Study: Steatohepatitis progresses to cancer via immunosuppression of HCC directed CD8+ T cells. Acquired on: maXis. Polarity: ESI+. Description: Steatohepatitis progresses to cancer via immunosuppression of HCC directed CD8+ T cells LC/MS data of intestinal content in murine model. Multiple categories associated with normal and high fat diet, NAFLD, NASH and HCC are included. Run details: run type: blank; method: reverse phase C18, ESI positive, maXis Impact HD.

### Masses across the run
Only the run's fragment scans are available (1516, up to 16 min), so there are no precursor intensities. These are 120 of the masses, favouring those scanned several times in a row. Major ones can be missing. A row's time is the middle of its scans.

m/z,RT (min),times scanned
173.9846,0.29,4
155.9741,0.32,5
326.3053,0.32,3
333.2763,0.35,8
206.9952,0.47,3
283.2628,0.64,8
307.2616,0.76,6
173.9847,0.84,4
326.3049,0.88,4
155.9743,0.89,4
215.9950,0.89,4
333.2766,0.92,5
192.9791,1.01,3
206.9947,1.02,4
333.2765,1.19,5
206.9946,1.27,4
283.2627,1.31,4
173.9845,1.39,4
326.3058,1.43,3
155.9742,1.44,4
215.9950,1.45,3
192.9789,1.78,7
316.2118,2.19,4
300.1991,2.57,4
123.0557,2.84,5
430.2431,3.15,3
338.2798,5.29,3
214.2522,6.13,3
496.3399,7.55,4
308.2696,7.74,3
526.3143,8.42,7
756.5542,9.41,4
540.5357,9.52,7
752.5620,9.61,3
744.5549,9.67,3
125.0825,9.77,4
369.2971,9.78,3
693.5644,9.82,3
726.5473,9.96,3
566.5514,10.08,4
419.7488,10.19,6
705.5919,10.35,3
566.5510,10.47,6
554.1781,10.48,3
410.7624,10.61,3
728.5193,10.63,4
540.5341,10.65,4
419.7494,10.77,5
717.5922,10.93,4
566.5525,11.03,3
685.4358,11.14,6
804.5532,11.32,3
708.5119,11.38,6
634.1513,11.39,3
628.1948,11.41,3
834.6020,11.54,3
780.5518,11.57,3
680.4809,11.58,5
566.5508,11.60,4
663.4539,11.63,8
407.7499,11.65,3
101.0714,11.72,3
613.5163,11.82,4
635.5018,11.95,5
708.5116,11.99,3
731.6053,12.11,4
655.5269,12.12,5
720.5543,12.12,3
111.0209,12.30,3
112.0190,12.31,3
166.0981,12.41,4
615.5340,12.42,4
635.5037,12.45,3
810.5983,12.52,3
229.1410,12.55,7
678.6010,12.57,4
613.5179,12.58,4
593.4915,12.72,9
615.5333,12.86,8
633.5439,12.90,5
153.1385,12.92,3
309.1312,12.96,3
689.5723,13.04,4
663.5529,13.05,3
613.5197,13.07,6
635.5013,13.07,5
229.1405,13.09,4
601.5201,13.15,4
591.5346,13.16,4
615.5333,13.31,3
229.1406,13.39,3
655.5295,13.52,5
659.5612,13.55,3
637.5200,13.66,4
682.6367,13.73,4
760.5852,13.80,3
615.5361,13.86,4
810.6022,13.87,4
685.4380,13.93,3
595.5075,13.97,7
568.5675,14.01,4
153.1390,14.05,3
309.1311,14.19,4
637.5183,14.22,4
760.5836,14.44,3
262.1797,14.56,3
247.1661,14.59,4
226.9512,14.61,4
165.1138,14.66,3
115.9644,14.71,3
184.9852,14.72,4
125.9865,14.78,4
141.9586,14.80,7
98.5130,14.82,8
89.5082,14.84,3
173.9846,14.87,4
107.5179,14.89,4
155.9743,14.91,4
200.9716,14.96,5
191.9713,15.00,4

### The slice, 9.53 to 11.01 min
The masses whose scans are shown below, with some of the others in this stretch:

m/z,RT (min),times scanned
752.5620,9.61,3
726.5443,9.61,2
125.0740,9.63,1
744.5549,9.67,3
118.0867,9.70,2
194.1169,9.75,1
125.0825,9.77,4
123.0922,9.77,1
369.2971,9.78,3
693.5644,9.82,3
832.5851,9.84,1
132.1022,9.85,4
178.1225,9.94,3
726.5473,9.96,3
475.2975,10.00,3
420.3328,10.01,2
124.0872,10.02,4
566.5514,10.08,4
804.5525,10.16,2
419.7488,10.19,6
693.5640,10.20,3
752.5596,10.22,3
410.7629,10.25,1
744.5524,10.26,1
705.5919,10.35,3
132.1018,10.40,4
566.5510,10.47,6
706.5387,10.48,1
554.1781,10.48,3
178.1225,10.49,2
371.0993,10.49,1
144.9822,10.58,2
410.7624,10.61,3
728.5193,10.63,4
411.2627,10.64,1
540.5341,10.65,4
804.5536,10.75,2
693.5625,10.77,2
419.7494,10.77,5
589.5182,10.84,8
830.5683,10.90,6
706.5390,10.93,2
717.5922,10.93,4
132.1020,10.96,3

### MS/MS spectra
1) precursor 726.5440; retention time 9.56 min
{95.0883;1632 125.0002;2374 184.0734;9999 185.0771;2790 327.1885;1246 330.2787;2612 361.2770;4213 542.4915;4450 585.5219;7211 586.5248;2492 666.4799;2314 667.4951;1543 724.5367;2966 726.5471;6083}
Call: Precursor loses C2H8NO4P to 585.5219. Ion formula probably C41H77NO7P+.

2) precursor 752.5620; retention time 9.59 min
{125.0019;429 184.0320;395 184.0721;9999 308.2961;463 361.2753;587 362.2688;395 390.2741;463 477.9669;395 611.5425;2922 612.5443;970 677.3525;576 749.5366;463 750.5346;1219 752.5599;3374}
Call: Precursor loses C2H8NO4P to 611.5425. Ion formula probably C43H79NO7P+. Likely class: Glycerophospholipids.

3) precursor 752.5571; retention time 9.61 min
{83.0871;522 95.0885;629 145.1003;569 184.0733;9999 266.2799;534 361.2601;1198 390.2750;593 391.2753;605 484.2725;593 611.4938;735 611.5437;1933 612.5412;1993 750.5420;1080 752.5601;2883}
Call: Ion formula probably C43H79NO7P+. Likely class: Glycerophospholipids.

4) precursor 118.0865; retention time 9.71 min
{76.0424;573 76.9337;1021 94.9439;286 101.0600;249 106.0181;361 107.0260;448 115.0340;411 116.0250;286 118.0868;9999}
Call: Precursor loses NH3 to 101.0600. Ion formula probably C5H12NO2+.

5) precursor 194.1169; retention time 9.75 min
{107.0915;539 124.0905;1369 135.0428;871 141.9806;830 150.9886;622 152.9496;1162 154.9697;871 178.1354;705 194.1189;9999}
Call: Precursor loses C3H9N to 135.0428. Ion formula probably C11H16NO2+. A better scan would help confirm this.

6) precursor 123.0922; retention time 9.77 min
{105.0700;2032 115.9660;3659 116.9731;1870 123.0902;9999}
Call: Ion formula probably C7H11N2+. A better scan would help confirm this.

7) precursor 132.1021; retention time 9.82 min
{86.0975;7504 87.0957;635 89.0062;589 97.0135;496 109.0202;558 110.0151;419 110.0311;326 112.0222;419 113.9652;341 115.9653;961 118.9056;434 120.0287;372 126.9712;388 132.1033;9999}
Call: Precursor loses CH2O2 to 86.0975. Likely formula C6H13NO2 ([M+H]+, ion C6H14NO2+). Likely class: Carboxylic acids and derivatives. A better scan would help confirm this.
Ranked candidates for C6H13NO2 [M+H]+:
  0.47 Leucine, CC(C)CC(N)C(=O)O
  0.06 Isoleucine, CCC(C)C(N)C(=O)O
  0.47 something else

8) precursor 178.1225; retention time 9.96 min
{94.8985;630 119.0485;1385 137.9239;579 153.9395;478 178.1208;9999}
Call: Precursor loses C3H9N to 119.0485. Ion formula probably C11H16NO+.

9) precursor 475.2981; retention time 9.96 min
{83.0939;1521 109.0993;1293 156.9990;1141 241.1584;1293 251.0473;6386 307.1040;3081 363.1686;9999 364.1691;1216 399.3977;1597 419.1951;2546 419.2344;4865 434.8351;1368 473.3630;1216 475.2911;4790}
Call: Precursor loses C4H8 to 419.2344. Tentatively bis(2,4-ditert-butylphenyl) hydrogen phosphate, CC(C)(C)c1ccc(OP(=O)(O)Oc2ccc(C(C)(C)C)cc2C(C)(C)C)c(C(C)(C)C)c1 (C28H43O4P, [M+H]+). Likely class: Organic phosphoric acids and derivatives. A better scan would help confirm this.
Ranked candidates for C28H43O4P [M+H]+:
  0.51 bis(2,4-ditert-butylphenyl) hydrogen phosphate, CC(C)(C)c1ccc(OP(=O)(O)Oc2ccc(C(C)(C)C)cc2C(C)(C)C)c(C(C)(C)C)c1
  0.49 something else

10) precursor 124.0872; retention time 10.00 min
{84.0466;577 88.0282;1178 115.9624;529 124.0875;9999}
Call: Ion formula probably C6H10N3+. A better scan would help confirm this.

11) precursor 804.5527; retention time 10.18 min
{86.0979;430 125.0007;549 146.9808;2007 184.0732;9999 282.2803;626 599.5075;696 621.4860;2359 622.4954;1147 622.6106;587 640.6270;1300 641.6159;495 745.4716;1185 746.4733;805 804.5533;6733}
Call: Probably PC 38:7, C46H78NO8P, as [M+H]+.

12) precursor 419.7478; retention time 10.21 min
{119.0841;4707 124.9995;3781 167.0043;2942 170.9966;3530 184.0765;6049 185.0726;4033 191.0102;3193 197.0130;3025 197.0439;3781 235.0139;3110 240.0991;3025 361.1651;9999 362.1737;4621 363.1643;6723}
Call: Not annotated.

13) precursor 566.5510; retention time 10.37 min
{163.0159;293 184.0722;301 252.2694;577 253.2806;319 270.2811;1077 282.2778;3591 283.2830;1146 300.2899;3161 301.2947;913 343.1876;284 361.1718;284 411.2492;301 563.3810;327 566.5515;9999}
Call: Likely formula C36H71NO3 ([M+H]+, ion C36H72NO3+).
Ranked candidates for C36H71NO3 [M+H]+:
  0.38 CCCCCCCCCCCCCCCCCC(=O)NCCCCCCCCCCCCCCCCCC(=O)O
  0.62 something else

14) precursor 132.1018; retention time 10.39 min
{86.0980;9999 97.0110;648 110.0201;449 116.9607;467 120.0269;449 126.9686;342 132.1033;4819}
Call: Tentatively Leucine, CC(C)CC(N)C(=O)O or a related isomer (C6H13NO2, [M+H]+). Likely class: Carboxylic acids and derivatives.

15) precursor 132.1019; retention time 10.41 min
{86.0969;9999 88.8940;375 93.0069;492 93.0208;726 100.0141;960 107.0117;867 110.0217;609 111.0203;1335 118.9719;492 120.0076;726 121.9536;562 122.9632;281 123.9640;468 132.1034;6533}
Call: Precursor loses CH2O2 to 86.0969. Tentatively Leucine, CC(C)CC(N)C(=O)O or a related isomer (C6H13NO2, [M+H]+). Likely class: Carboxylic acids and derivatives. A better scan would help confirm this.

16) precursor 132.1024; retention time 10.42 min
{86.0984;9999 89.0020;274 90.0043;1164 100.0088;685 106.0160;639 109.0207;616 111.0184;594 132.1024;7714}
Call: Ion formula C6H14NO2+; adduct and structure open. A better scan would help confirm this.

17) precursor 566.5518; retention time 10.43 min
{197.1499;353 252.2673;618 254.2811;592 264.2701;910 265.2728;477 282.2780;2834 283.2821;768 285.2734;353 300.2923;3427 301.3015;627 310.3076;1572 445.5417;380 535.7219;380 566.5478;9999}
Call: Ion formula probably C36H72NO3+.

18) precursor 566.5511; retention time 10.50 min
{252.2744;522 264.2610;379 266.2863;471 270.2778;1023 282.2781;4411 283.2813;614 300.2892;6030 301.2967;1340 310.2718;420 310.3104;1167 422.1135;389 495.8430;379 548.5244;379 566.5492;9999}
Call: Ion formula probably C36H72NO3+.

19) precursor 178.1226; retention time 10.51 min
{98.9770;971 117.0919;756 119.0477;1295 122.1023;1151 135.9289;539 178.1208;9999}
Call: Precursor loses C3H9N to 119.0477. Ion formula probably C11H16NO+.

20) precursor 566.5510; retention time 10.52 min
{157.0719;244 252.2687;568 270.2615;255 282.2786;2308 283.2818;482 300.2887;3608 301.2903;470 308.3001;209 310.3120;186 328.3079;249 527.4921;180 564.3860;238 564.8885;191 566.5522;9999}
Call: Ion formula probably C36H72NO3+.
Ranked candidates for C36H71NO3 [M+H]+:
  0.13 N-stearoyl-3-ketodihydrosphingosine, CCCCCCCCCCCCCCCCCC(=O)NC(CO)C(=O)CCCCCCCCCCCCCCC
  0.08 CCCCCCCCCCCCCCCCCC(=O)NCCCCCCCCCCCCCCCCCC(=O)O
  0.79 something else

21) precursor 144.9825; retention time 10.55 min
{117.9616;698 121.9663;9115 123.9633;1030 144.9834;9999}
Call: Likely inorganic or metal-containing ion.

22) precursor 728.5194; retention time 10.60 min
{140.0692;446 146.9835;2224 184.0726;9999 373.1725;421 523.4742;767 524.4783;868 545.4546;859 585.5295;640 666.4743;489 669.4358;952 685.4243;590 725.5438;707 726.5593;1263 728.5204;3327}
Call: Likely formula C40H74NO8P ([M+H]+, ion C40H75NO8P+). Likely class: Glycerophospholipids. A better scan would help confirm this.

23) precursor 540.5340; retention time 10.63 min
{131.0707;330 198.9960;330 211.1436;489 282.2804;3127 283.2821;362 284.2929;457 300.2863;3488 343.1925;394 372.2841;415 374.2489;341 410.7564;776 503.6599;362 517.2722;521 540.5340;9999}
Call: Ion formula probably C34H70NO3+.

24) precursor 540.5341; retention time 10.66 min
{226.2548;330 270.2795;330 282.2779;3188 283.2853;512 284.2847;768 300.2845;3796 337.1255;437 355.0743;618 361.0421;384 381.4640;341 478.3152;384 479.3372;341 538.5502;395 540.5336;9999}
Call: Ion formula probably C34H70NO3+. A better scan would help confirm this.

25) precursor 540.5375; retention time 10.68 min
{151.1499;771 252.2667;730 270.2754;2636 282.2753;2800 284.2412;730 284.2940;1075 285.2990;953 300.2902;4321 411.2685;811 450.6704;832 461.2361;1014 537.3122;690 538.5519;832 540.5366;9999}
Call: Ion formula C34H70NO3+; adduct and structure open. A better scan would help confirm this.

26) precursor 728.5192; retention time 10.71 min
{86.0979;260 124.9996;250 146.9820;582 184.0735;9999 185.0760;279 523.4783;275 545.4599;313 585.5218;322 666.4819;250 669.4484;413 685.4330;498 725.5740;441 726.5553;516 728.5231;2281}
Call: Likely formula C40H74NO8P ([M+H]+, ion C40H75NO8P+). Likely class: Glycerophospholipids.

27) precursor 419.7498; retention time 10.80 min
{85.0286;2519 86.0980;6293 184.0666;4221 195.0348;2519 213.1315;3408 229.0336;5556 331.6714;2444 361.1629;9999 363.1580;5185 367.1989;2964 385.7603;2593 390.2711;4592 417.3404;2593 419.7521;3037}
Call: Precursor loses H2S to 385.7603. By mass alone: 86.0980 C5H12N+, 85.0286 C4H5O2+. Commonly read as 86.0980 (leucine or isoleucine immonium), though other structures fit.

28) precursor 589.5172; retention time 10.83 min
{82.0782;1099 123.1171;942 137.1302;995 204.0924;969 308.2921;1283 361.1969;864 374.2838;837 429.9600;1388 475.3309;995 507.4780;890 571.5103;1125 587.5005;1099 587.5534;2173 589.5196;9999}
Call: Precursor loses H2O to 571.5103. By mass alone: 123.1171 C9H15+.

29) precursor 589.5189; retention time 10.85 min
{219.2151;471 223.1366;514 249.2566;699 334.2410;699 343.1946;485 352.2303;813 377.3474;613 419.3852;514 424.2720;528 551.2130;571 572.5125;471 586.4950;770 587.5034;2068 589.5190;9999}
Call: No confident match or formula.

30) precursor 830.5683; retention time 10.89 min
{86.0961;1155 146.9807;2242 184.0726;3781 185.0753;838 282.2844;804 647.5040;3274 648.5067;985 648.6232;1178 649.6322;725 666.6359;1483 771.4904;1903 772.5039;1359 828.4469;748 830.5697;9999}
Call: Precursor loses C3H9N to 771.4904. Ion formula probably C46H82NNaO8P+.

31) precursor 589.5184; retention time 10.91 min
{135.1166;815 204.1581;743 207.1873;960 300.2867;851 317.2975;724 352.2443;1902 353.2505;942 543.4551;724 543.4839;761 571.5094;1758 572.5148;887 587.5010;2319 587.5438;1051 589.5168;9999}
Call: Precursor loses H2O to 571.5094. Ion formula probably C38H69O4+.

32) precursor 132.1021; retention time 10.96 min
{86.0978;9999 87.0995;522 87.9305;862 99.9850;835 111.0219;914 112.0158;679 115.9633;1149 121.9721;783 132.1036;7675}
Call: By mass alone: 86.0978 C5H12N+. Commonly read as 86.0978 (leucine or isoleucine immonium), though other structures fit. Formula candidates: C6H14NO2+, score 0.31.

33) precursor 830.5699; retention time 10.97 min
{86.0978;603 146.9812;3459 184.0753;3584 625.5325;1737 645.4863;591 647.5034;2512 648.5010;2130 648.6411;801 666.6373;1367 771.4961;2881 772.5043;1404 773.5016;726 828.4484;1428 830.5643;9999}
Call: Precursor loses C3H9N to 771.4961. Ion formula probably C46H82NNaO8P+.

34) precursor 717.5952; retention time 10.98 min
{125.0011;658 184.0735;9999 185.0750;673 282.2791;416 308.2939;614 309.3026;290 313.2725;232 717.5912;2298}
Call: Likely formula C40H81N2O6P ([M+H]+, ion C40H82N2O6P+). Likely class: Sphingolipids.

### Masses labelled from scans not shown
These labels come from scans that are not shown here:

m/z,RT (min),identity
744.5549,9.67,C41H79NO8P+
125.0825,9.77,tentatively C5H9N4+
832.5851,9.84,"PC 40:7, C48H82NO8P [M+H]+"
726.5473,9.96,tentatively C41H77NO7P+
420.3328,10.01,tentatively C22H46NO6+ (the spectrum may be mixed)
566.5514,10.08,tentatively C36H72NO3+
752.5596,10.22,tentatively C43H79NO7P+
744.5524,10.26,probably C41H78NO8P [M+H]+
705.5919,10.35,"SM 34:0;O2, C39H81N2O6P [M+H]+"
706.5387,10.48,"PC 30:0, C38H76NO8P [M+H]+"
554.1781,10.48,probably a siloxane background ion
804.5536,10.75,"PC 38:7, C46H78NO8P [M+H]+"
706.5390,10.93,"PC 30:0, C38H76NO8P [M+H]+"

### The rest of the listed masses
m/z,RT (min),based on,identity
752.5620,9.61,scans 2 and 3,tentatively C43H79NO7P+
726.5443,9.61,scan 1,tentatively C41H77NO7P+
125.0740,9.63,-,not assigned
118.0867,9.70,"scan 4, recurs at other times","tentatively C5H12NO2+ (perhaps background, or a peak's tail)"
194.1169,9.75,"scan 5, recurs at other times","tentatively C11H16NO2+ (perhaps background, or a peak's tail)"
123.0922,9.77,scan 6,tentatively C7H11N2+
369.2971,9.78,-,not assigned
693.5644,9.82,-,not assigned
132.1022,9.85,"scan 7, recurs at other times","probably C6H13NO2 [M+H]+ (perhaps background, or a peak's tail)"
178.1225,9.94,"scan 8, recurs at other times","tentatively C11H16NO+ (perhaps background, or a peak's tail)"
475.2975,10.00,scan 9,"tentatively bis(2,4-ditert-butylphenyl) hydrogen phosphate, C28H43O4P [M+H]+, usually a lab contaminant"
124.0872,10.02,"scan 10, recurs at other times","tentatively C6H10N3+ (perhaps background, or a peak's tail)"
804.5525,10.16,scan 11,"likely PC 38:7, C46H78NO8P [M+H]+"
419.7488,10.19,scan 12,not assigned
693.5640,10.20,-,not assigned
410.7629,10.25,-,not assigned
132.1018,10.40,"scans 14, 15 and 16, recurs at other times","tentatively Leucine or an isomer, C6H13NO2 [M+H]+ (perhaps background, or a peak's tail)"
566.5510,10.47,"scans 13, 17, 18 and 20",probably C36H71NO3 [M+H]+
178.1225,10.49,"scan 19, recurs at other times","tentatively C11H16NO+ (perhaps background, or a peak's tail)"
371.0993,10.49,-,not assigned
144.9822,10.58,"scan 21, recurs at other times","probably an inorganic or metal-containing ion (perhaps background, or a peak's tail)"
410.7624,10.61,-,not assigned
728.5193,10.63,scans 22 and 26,probably C40H74NO8P [M+H]+
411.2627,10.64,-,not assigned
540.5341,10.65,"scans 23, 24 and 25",tentatively C34H70NO3+
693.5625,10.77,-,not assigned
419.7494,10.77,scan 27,not assigned
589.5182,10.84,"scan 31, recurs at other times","tentatively C38H69O4+ (perhaps background, or a peak's tail)"
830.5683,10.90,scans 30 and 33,tentatively C46H82NNaO8P+
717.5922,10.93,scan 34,probably C40H81N2O6P [M+H]+
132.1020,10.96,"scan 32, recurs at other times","not assigned (perhaps background, or a peak's tail)"